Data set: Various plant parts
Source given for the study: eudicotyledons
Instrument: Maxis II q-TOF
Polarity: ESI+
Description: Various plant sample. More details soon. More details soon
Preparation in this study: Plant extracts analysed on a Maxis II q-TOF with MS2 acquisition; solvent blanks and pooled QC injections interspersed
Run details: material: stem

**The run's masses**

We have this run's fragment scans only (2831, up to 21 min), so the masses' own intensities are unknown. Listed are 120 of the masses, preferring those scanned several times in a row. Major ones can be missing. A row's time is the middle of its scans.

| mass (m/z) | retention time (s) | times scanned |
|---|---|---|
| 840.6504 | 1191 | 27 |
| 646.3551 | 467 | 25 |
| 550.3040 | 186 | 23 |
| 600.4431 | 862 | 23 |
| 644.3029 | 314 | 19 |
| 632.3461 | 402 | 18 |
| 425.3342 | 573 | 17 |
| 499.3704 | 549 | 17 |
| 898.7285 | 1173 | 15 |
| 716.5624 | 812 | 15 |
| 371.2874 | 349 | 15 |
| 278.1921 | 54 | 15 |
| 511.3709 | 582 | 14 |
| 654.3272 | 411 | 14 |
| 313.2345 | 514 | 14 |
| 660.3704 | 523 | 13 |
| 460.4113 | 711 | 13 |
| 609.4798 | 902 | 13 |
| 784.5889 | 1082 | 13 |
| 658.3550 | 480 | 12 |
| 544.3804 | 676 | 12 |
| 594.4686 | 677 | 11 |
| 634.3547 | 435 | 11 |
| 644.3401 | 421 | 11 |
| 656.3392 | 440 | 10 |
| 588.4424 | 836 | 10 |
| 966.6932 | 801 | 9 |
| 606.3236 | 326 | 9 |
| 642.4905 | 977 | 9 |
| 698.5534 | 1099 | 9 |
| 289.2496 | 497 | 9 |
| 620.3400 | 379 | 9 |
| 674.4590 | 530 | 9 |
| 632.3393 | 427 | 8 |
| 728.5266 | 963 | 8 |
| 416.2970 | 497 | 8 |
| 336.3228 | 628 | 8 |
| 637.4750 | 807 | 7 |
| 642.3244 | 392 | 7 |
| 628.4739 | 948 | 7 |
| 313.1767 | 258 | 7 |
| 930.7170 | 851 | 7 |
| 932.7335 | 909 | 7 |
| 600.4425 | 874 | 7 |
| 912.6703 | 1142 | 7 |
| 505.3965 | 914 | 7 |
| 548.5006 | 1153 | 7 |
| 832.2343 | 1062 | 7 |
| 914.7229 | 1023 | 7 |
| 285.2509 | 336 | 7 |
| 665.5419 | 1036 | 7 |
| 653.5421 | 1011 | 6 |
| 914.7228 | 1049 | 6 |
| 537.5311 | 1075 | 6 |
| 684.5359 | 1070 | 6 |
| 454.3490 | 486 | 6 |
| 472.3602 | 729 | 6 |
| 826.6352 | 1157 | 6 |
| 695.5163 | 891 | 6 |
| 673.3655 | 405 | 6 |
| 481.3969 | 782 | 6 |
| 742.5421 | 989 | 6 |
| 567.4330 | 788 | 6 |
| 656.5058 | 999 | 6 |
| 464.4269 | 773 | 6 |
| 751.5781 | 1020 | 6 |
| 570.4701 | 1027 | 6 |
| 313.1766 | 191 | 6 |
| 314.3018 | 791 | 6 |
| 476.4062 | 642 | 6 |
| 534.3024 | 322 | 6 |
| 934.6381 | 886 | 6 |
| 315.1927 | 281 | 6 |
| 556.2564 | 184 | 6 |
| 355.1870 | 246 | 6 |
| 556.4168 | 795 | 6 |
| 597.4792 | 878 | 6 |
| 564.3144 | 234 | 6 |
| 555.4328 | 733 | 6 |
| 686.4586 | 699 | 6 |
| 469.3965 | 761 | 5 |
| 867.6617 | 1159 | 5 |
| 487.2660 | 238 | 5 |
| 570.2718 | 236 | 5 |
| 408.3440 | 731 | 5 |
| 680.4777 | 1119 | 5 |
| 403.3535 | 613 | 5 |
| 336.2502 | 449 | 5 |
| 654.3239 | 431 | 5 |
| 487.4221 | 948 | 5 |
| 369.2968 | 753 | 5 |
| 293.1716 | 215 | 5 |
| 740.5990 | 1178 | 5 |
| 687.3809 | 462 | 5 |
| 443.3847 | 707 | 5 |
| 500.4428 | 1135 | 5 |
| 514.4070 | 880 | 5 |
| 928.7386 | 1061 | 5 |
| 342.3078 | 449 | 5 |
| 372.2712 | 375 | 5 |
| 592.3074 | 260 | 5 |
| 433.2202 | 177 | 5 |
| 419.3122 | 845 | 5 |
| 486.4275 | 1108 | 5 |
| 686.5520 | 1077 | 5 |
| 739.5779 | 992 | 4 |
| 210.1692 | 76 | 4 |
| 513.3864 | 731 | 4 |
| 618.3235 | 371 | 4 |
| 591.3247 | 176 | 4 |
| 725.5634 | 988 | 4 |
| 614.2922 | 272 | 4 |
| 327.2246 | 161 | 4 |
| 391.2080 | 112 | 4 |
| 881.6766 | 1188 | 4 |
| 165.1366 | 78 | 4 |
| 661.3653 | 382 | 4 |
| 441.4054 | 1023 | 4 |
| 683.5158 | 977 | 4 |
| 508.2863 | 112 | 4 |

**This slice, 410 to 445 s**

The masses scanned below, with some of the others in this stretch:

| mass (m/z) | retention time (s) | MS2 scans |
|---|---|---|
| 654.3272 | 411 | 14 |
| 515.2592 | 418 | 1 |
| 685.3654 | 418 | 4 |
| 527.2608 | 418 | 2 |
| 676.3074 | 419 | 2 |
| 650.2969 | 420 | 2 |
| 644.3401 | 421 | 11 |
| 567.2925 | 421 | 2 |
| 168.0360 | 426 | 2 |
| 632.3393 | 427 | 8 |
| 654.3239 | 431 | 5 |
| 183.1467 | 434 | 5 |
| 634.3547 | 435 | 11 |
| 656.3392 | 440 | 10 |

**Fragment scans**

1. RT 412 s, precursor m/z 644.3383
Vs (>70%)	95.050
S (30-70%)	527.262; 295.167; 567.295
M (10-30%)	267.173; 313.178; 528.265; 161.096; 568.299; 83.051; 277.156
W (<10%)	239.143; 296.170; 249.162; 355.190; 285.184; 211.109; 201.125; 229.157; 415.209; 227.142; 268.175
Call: Ion C35H50NO10+, likely [M+NH4]+ of C35H46O10; structure open.
Peak assignments:
- 95.050 = C6H7O+
- 161.096 = C11H13O+
- 201.125 = C14H17O+
- 211.109 = C15H15O+
- 227.142 = C16H19O+
- 229.157 = C16H21O+
- 239.143 = C17H19O+
- 249.162 = C19H21+
- 267.173 = C19H23O+
- 277.156 = C20H21O+
- 285.184 = C19H25O2+
- 295.167 = C20H23O2+
- 313.178 = C20H25O3+
- 355.190 = C22H27O4+
- 415.209 = C24H31O6+
- 527.262 = C30H39O8+
- 567.295 = C33H43O8+ loss of C2H7NO2

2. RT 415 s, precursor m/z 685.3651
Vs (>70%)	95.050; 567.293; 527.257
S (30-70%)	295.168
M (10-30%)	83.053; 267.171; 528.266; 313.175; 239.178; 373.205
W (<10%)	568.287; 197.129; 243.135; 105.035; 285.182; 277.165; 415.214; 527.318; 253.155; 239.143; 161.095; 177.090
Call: Best ion formula, uncertain: C37H53N2O10+. This ion alone may not settle the call.
Peak assignments:
- 95.050 = C6H7O+
- 161.095 = C11H13O+
- 177.090 = C11H13O2+
- 197.129 = C10H17N2O2+
- 239.143 = C17H19O+
- 239.178 = C18H23+
- 253.155 = C13H21N2O3+
- 277.165 = C13H25O6+
- 313.175 = C15H25N2O5+
- 373.205 = C15H33O10+
- 568.287 = C32H42NO8+

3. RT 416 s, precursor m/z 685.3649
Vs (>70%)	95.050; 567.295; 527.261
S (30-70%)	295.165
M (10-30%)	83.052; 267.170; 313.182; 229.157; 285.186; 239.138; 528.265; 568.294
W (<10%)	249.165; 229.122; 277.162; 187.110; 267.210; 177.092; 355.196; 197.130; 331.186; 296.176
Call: Best ion formula, uncertain: C37H53N2O10+. This ion alone may not settle the call.
Peak assignments:
- 95.050 = C6H7O+
- 177.092 = C11H13O2+
- 187.110 = C13H15O+
- 229.122 = C15H17O2+
- 229.157 = C16H21O+
- 239.138 = C12H19N2O3+
- 249.165 = C19H21+
- 267.170 = C14H23N2O3+
- 267.210 = C20H27+
- 277.162 = C13H25O6+
- 285.186 = C19H25O2+
- 295.165 = C15H23N2O4+
- 355.196 = C15H31O9+
- 568.294 = C32H42NO8+

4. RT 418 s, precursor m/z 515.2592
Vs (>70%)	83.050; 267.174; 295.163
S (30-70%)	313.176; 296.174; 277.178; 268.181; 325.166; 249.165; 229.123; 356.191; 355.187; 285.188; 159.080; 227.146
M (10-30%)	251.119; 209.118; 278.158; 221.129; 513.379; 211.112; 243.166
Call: Best ion formula, uncertain: C29H39O8+. A better scan would help confirm this.
Peak assignments:
- 83.050 = C5H7O+
- 159.080 = C11H11O+
- 209.118 = C12H17O3+
- 211.112 = C15H15O+
- 229.123 = C15H17O2+
- 249.165 = C19H21+
- 267.174 = C19H23O+
- 277.178 = C17H25O3+
- 285.188 = C19H25O2+
- 313.176 = C20H25O3+
- 325.166 = C17H25O6+
- 355.187 = C22H27O4+

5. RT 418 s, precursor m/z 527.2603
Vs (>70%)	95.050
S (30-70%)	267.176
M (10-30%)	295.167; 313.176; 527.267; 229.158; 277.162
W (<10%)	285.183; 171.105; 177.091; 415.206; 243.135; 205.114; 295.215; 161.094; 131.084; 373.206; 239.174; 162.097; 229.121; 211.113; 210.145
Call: Formula candidates: C25H39N2O10+ 0.09.

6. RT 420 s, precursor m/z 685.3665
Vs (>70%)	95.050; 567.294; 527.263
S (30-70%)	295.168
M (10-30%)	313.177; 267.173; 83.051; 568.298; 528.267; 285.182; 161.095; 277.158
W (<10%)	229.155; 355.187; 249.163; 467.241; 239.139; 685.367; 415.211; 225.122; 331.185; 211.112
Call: Best ion formula, uncertain: C37H53N2O10+. This ion alone may not settle the call.
Peak assignments:
- 95.050 = C6H7O+
- 161.095 = C11H13O+
- 211.112 = C15H15O+
- 225.122 = C11H17N2O3+
- 229.155 = C11H21N2O3+
- 239.139 = C12H19N2O3+
- 249.163 = C19H21+
- 277.158 = C20H21O+
- 331.185 = C15H27N2O6+
- 685.367 = C37H53N2O10+ (precursor)

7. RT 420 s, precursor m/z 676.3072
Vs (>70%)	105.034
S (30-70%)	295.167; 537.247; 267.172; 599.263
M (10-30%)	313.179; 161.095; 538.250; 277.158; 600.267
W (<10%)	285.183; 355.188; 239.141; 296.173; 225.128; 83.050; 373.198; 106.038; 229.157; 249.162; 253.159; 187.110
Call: Ion C38H46NO10+, likely [M+NH4]+ of C38H42O10; structure open.
Peak assignments:
- 83.050 = C5H7O+
- 105.034 = C7H5O+
- 161.095 = C11H13O+
- 187.110 = C13H15O+
- 225.128 = C16H17O+
- 229.157 = C16H21O+
- 239.141 = C17H19O+
- 249.162 = C19H21+
- 253.159 = C18H21O+
- 267.172 = C19H23O+
- 277.158 = C20H21O+
- 285.183 = C19H25O2+
- 295.167 = C20H23O2+
- 313.179 = C20H25O3+
- 355.188 = C22H27O4+
- 537.247 = C31H37O8+
- 599.263 = C36H39O8+ loss of C2H7NO2

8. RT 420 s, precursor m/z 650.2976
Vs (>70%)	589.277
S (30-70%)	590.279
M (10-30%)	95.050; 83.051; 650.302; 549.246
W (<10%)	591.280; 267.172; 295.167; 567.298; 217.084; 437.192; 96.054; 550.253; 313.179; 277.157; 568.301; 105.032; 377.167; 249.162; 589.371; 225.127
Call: Formula candidates: C36H44NO10+ 0.11.

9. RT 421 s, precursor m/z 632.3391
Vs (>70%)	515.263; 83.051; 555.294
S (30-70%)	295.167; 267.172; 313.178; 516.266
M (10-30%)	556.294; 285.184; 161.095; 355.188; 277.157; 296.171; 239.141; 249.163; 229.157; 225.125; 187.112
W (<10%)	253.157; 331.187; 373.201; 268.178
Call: Composition C34H50NO10+; not identified further. Class: Prenol lipids.
Peak assignments:
- 161.095 = C11H13O+
- 187.112 = C13H15O+
- 225.125 = C16H17O+
- 229.157 = C16H21O+
- 239.141 = C17H19O+
- 249.163 = C19H21+
- 253.157 = C18H21O+
- 267.172 = C19H23O+
- 277.157 = C20H21O+
- 285.184 = C19H25O2+
- 295.167 = C20H23O2+
- 313.178 = C20H25O3+
- 331.187 = C20H27O4+
- 355.188 = C22H27O4+
- 373.201 = C22H29O5+
- 515.263 = C29H39O8+
- 555.294 = C32H43O8+ loss of C2H7NO2
- 556.294 = C31H42NO8+ loss of C3H8O2

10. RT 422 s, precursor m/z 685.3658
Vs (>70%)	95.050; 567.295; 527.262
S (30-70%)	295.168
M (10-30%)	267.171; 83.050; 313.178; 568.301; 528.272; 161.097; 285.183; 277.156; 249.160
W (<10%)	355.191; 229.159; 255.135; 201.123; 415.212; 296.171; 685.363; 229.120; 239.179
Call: Best ion formula, uncertain: C37H53N2O10+. This ion alone may not settle the call.
Peak assignments:
- 83.050 = C5H7O+
- 95.050 = C6H7O+
- 161.097 = C11H13O+
- 201.123 = C9H17N2O3+
- 229.159 = C16H21O+
- 239.179 = C18H23+
- 249.160 = C14H21N2O2+
- 295.168 = C20H23O2+
- 355.191 = C22H27O4+
- 415.212 = C24H31O6+
- 685.363 = C37H53N2O10+ (precursor)

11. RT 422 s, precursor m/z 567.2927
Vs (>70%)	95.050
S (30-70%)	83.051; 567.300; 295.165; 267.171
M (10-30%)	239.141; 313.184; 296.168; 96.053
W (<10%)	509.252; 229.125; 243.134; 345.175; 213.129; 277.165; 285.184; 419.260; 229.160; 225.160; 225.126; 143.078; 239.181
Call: Formula candidates: C28H48NaO8S+ 0.08. By mass alone: 83.051 C5H7O+.

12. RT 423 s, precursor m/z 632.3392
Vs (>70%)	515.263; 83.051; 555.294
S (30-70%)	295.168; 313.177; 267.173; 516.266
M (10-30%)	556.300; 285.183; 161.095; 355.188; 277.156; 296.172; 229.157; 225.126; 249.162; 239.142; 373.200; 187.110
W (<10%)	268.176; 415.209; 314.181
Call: [M+NH4]+ of C34H46O10; a weak lead is CC=C(C)C(=O)OC1C(C)C(=O)C23CC(C)C(OC(C)=O)C2(C=C(C)C(OC(C)=O)C(OC(=O)C(C)=CC)C2C1C2(C)C)O3 or something close to it. Class: Prenol lipids.
Peak assignments:
- 161.095 = C11H13O+
- 187.110 = C13H15O+
- 225.126 = C16H17O+
- 229.157 = C16H21O+
- 239.142 = C17H19O+
- 249.162 = C19H21+
- 267.173 = C19H23O+
- 277.156 = C20H21O+
- 285.183 = C19H25O2+
- 295.168 = C20H23O2+
- 313.177 = C20H25O3+
- 355.188 = C22H27O4+
- 373.200 = C22H29O5+
- 415.209 = C24H31O6+
- 515.263 = C29H39O8+
- 555.294 = C32H43O8+ loss of C2H7NO2

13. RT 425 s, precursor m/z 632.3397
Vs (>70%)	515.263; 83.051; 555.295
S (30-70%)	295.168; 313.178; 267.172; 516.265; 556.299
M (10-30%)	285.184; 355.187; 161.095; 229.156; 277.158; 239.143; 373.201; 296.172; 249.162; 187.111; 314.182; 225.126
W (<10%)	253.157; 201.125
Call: [M+NH4]+ of C34H46O10; a weak lead is CC=C(C)C(=O)OC1C(C)C(=O)C23CC(C)C(OC(C)=O)C2(C=C(C)C(OC(C)=O)C(OC(=O)C(C)=CC)C2C1C2(C)C)O3 or something close to it. Class: Prenol lipids.
Peak assignments:
- 83.051 = C5H7O+
- 161.095 = C11H13O+
- 187.111 = C13H15O+
- 201.125 = C14H17O+
- 225.126 = C16H17O+
- 229.156 = C16H21O+
- 239.143 = C17H19O+
- 249.162 = C19H21+
- 253.157 = C18H21O+
- 267.172 = C19H23O+
- 277.158 = C20H21O+
- 285.184 = C19H25O2+
- 295.168 = C20H23O2+
- 313.178 = C20H25O3+
- 355.187 = C22H27O4+
- 373.201 = C22H29O5+
- 515.263 = C29H39O8+
- 555.295 = C32H43O8+ loss of C2H7NO2

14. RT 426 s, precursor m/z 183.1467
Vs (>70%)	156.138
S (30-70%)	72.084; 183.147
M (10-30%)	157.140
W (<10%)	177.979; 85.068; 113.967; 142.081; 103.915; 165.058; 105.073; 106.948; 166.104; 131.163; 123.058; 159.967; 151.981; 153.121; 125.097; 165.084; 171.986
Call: Ion C10H19N2O+, likely [M+H]+ of C10H18N2O; structure open. A better scan would help confirm this.
Peak assignments:
- 156.138 = C9H18NO+ loss of HCN

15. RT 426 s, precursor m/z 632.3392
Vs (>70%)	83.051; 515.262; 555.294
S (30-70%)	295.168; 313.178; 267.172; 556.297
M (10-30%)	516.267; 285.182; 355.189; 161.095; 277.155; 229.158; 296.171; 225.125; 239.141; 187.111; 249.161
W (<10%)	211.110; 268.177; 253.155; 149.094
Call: [M+NH4]+ of C34H46O10; a weak lead is CC=C(C)C(=O)OC1C(C)C(=O)C23CC(C)C(OC(C)=O)C2(C=C(C)C(OC(C)=O)C(OC(=O)C(C)=CC)C2C1C2(C)C)O3 or something close to it.
Peak assignments:
- 83.051 = C5H7O+
- 149.094 = C10H13O+
- 161.095 = C11H13O+
- 187.111 = C13H15O+
- 211.110 = C15H15O+
- 225.125 = C16H17O+
- 229.158 = C16H21O+
- 239.141 = C17H19O+
- 249.161 = C19H21+
- 267.172 = C19H23O+
- 277.155 = C20H21O+
- 285.182 = C19H25O2+
- 295.168 = C20H23O2+
- 313.178 = C20H25O3+
- 355.189 = C22H27O4+
- 515.262 = C29H39O8+
- 555.294 = C32H43O8+ loss of C2H7NO2

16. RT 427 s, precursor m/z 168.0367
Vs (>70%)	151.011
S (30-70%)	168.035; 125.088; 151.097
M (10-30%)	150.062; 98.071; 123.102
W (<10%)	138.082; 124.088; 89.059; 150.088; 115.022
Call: Mass differences fit NH3 to 151.011.

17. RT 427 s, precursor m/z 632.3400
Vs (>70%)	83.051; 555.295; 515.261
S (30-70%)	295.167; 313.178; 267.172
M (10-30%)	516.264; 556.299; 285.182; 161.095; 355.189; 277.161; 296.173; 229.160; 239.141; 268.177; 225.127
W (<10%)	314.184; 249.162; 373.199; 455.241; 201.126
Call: [M+NH4]+ of C34H46O10; a weak lead is CC=C(C)C(=O)OC1C(C)C(=O)C23CC(C)C(OC(C)=O)C2(C=C(C)C(OC(C)=O)C(OC(=O)C(C)=CC)C2C1C2(C)C)O3 or something close to it.
Peak assignments:
- 83.051 = C5H7O+
- 161.095 = C11H13O+
- 201.126 = C14H17O+
- 225.127 = C16H17O+
- 229.160 = C16H21O+
- 239.141 = C17H19O+
- 249.162 = C19H21+
- 267.172 = C19H23O+
- 285.182 = C19H25O2+
- 295.167 = C20H23O2+
- 313.178 = C20H25O3+
- 355.189 = C22H27O4+
- 373.199 = C22H29O5+
- 455.241 = C27H35O6+
- 515.261 = C29H39O8+
- 555.295 = C32H43O8+ loss of C2H7NO2

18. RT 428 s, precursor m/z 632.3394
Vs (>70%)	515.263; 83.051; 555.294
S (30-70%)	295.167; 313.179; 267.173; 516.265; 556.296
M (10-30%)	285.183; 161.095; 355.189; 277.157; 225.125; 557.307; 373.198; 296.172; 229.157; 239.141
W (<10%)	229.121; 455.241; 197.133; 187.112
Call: [M+NH4]+ of C34H46O10; a weak lead is CC=C(C)C(=O)OC1C(C)C(=O)C23CC(C)C(OC(C)=O)C2(C=C(C)C(OC(C)=O)C(OC(=O)C(C)=CC)C2C1C2(C)C)O3 or something close to it.
Peak assignments:
- 83.051 = C5H7O+
- 161.095 = C11H13O+
- 187.112 = C13H15O+
- 197.133 = C15H17+
- 225.125 = C16H17O+
- 229.121 = C15H17O2+
- 229.157 = C16H21O+
- 239.141 = C17H19O+
- 267.173 = C19H23O+
- 277.157 = C20H21O+
- 285.183 = C19H25O2+
- 295.167 = C20H23O2+
- 313.179 = C20H25O3+
- 355.189 = C22H27O4+
- 373.198 = C22H29O5+
- 455.241 = C27H35O6+
- 515.263 = C29H39O8+
- 555.294 = C32H43O8+ loss of C2H7NO2
- 557.307 = C32H45O8+ loss of C2H5NO2

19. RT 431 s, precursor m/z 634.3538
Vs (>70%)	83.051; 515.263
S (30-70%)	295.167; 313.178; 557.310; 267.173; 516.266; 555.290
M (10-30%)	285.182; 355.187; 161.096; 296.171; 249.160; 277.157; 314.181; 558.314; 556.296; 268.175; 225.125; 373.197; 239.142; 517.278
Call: Ion C34H52NO10+, likely [M+NH4]+ of C34H48O10; structure open. Class: Prenol lipids.
Peak assignments:
- 83.051 = C5H7O+
- 161.096 = C11H13O+
- 225.125 = C16H17O+
- 239.142 = C17H19O+
- 249.160 = C19H21+
- 267.173 = C19H23O+
- 277.157 = C20H21O+
- 285.182 = C19H25O2+
- 295.167 = C20H23O2+
- 313.178 = C20H25O3+
- 355.187 = C22H27O4+
- 373.197 = C22H29O5+
- 515.263 = C29H39O8+
- 517.278 = C29H41O8+
- 555.290 = C32H43O8+
- 557.310 = C32H45O8+ loss of C2H7NO2

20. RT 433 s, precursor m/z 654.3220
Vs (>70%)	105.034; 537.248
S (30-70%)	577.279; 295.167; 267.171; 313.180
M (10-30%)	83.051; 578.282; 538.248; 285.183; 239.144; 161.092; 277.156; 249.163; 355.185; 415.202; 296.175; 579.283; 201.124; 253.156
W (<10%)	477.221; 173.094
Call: Ion C36H48NO10+, likely [M+NH4]+ of C36H44O10; structure open.
Peak assignments:
- 105.034 = C7H5O+
- 239.144 = C17H19O+
- 249.163 = C19H21+
- 253.156 = C18H21O+
- 267.171 = C19H23O+
- 277.156 = C20H21O+
- 285.183 = C19H25O2+
- 295.167 = C20H23O2+
- 313.180 = C20H25O3+
- 477.221 = C29H33O6+
- 537.248 = C31H37O8+
- 538.248 = C30H36NO8+
- 577.279 = C34H41O8+ loss of C2H7NO2

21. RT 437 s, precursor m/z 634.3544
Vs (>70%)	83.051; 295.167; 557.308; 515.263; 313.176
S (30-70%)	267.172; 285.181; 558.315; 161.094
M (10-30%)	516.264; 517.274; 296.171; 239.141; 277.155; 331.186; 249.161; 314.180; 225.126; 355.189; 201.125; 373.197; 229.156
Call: Ion C34H52NO10+, likely [M+NH4]+ of C34H48O10; structure open.
Peak assignments:
- 161.094 = C11H13O+
- 201.125 = C14H17O+
- 225.126 = C16H17O+
- 229.156 = C16H21O+
- 239.141 = C17H19O+
- 249.161 = C19H21+
- 267.172 = C19H23O+
- 277.155 = C20H21O+
- 285.181 = C19H25O2+
- 295.167 = C20H23O2+
- 313.176 = C20H25O3+
- 331.186 = C20H27O4+
- 355.189 = C22H27O4+
- 373.197 = C22H29O5+
- 515.263 = C29H39O8+
- 517.274 = C29H41O8+
- 557.308 = C32H45O8+ loss of C2H7NO2

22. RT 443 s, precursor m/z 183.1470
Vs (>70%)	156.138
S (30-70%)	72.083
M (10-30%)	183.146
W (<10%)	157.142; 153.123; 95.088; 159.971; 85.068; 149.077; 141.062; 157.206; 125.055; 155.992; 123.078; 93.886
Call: Ion C10H19N2O+, likely [M+H]+ of C10H18N2O; structure open. A better scan would help confirm this.
Candidates, with the chance of each:
- N-(1-cyano-2-methylpropyl)-3-methylbutanamide, CC(C)CC(=O)NC(C#N)C(C)C as [M+H]+: 7%
- Valrocemide, CCCC(CCC)C(=O)NCC(N)=O as [M+H-H2O]+: 3%
- N-(1-cyano-2-methylpropyl)-2,2-dimethylpropanamide, CC(C)C(C#N)NC(=O)C(C)(C)C as [M+H]+: 3%
- other: 87%
Peak assignments:
- 156.138 = C9H18NO+ loss of HCN

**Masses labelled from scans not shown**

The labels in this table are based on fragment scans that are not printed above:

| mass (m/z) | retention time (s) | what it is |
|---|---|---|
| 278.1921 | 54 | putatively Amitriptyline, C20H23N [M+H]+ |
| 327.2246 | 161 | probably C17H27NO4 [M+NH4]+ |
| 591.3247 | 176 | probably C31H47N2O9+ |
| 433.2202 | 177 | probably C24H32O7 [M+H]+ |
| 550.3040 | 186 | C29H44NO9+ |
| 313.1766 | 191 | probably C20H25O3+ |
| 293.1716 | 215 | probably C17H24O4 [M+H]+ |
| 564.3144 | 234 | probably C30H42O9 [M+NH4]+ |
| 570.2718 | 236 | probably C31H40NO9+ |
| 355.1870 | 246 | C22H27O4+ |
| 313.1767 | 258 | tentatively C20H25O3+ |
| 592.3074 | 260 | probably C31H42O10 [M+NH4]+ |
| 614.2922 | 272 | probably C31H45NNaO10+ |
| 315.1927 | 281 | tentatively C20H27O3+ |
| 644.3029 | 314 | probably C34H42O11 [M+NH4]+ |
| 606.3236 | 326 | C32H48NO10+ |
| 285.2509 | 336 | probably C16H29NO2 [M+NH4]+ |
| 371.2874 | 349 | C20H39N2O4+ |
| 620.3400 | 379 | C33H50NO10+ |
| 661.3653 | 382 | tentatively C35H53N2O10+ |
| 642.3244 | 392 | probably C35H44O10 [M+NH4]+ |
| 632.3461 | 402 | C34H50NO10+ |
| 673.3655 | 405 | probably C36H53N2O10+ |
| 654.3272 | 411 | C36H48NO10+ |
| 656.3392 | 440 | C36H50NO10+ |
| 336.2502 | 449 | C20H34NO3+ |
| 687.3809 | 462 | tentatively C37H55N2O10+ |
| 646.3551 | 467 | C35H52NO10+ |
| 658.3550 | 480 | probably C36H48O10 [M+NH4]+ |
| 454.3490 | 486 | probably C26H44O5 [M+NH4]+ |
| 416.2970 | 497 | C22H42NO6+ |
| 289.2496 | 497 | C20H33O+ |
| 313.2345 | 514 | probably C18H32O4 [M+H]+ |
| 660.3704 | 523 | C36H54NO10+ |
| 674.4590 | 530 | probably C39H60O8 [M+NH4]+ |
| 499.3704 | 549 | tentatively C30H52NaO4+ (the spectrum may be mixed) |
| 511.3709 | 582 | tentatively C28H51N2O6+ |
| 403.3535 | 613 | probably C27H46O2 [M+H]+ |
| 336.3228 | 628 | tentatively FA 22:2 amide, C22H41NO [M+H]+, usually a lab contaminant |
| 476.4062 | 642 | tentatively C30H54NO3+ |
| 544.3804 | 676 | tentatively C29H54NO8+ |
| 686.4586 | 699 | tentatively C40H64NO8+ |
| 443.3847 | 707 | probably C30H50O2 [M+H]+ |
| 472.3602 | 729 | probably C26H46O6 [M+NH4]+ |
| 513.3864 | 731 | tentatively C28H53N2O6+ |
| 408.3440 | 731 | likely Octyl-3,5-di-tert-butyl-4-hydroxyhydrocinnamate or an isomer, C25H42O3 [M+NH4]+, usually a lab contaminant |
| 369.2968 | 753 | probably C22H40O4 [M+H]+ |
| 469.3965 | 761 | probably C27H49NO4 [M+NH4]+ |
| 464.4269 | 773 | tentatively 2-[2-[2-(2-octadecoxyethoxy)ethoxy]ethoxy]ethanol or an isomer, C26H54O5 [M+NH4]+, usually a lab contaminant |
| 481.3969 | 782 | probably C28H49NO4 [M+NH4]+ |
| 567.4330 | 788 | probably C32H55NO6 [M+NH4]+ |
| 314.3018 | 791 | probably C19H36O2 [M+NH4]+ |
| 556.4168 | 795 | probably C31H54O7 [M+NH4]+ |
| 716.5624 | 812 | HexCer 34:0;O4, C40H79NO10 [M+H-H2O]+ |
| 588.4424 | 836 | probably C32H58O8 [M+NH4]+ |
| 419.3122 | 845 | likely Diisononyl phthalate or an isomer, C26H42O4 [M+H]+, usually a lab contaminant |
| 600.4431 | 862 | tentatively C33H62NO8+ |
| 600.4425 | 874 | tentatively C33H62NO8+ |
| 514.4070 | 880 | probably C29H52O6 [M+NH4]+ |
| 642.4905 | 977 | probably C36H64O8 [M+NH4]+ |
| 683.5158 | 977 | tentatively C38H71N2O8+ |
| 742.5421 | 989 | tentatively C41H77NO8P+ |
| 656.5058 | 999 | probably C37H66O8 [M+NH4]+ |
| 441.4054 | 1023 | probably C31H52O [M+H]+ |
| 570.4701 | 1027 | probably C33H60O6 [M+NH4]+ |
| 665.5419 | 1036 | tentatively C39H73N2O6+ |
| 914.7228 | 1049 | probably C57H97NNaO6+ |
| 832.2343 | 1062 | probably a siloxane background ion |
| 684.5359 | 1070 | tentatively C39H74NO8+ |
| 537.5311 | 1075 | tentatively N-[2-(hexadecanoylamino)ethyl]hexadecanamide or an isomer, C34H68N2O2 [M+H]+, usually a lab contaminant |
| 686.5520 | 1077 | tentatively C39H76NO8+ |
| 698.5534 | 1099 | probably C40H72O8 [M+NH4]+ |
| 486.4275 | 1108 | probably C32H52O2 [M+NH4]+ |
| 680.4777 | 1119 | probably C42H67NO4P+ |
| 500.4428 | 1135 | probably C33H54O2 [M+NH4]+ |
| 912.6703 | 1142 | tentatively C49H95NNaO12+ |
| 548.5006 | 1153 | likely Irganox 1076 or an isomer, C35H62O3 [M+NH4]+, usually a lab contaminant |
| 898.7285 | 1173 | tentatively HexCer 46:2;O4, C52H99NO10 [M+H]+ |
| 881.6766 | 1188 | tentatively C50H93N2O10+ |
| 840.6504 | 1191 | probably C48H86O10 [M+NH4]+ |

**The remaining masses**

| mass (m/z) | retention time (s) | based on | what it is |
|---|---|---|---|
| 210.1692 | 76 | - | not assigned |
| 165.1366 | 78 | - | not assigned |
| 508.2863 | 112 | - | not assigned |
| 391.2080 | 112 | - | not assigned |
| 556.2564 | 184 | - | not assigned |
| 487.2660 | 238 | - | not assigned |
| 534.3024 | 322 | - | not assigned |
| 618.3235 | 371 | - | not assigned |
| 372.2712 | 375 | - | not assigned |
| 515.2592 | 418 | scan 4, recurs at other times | tentatively C29H39O8+ (perhaps background, or a peak's tail) |
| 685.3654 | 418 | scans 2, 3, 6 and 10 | tentatively C37H53N2O10+ |
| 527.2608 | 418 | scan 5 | not assigned |
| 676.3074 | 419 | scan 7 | probably C38H42O10 [M+NH4]+ |
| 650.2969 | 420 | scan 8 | not assigned |
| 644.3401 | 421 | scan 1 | probably C35H46O10 [M+NH4]+ |
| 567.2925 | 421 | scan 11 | not assigned |
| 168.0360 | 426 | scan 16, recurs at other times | not assigned (perhaps background, or a peak's tail) |
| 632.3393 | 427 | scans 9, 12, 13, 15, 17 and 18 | tentatively CC=C(C)C(=O)OC1C(C)C(=O)C23CC(C)C(OC(C)=O)C2(C=C(C)C(OC(C)=O)C(OC(=O)C(C)=CC)C2C1C2(C)C)O3 or an isomer, C34H46O10 [M+NH4]+ |
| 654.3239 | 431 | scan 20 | probably C36H44O10 [M+NH4]+ |
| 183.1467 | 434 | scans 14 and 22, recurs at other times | probably C10H18N2O [M+H]+ (perhaps background, or a peak's tail) |
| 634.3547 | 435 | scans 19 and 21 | probably C34H48O10 [M+NH4]+ |
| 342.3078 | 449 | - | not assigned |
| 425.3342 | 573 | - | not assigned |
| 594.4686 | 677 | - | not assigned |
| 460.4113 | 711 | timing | probably [M+NH4]+ of the molecule that gives 443.3847 (C30H50O2) |
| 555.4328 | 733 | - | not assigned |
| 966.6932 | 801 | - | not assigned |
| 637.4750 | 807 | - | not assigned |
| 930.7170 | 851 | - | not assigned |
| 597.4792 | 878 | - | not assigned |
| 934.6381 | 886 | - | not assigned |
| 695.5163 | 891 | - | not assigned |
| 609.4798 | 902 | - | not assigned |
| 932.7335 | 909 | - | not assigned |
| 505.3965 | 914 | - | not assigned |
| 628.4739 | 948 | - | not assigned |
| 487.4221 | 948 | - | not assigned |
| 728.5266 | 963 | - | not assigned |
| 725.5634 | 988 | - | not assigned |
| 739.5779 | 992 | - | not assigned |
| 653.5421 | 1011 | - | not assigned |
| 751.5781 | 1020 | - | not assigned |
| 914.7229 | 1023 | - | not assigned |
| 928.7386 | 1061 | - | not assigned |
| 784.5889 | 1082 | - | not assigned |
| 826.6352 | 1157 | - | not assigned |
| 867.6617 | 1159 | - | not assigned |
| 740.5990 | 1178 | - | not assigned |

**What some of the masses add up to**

- At 707 s, 2 masses probably come from one molecule, C30H50O2: 443.3847 [M+H]+ and 460.4113 [M+NH4]+.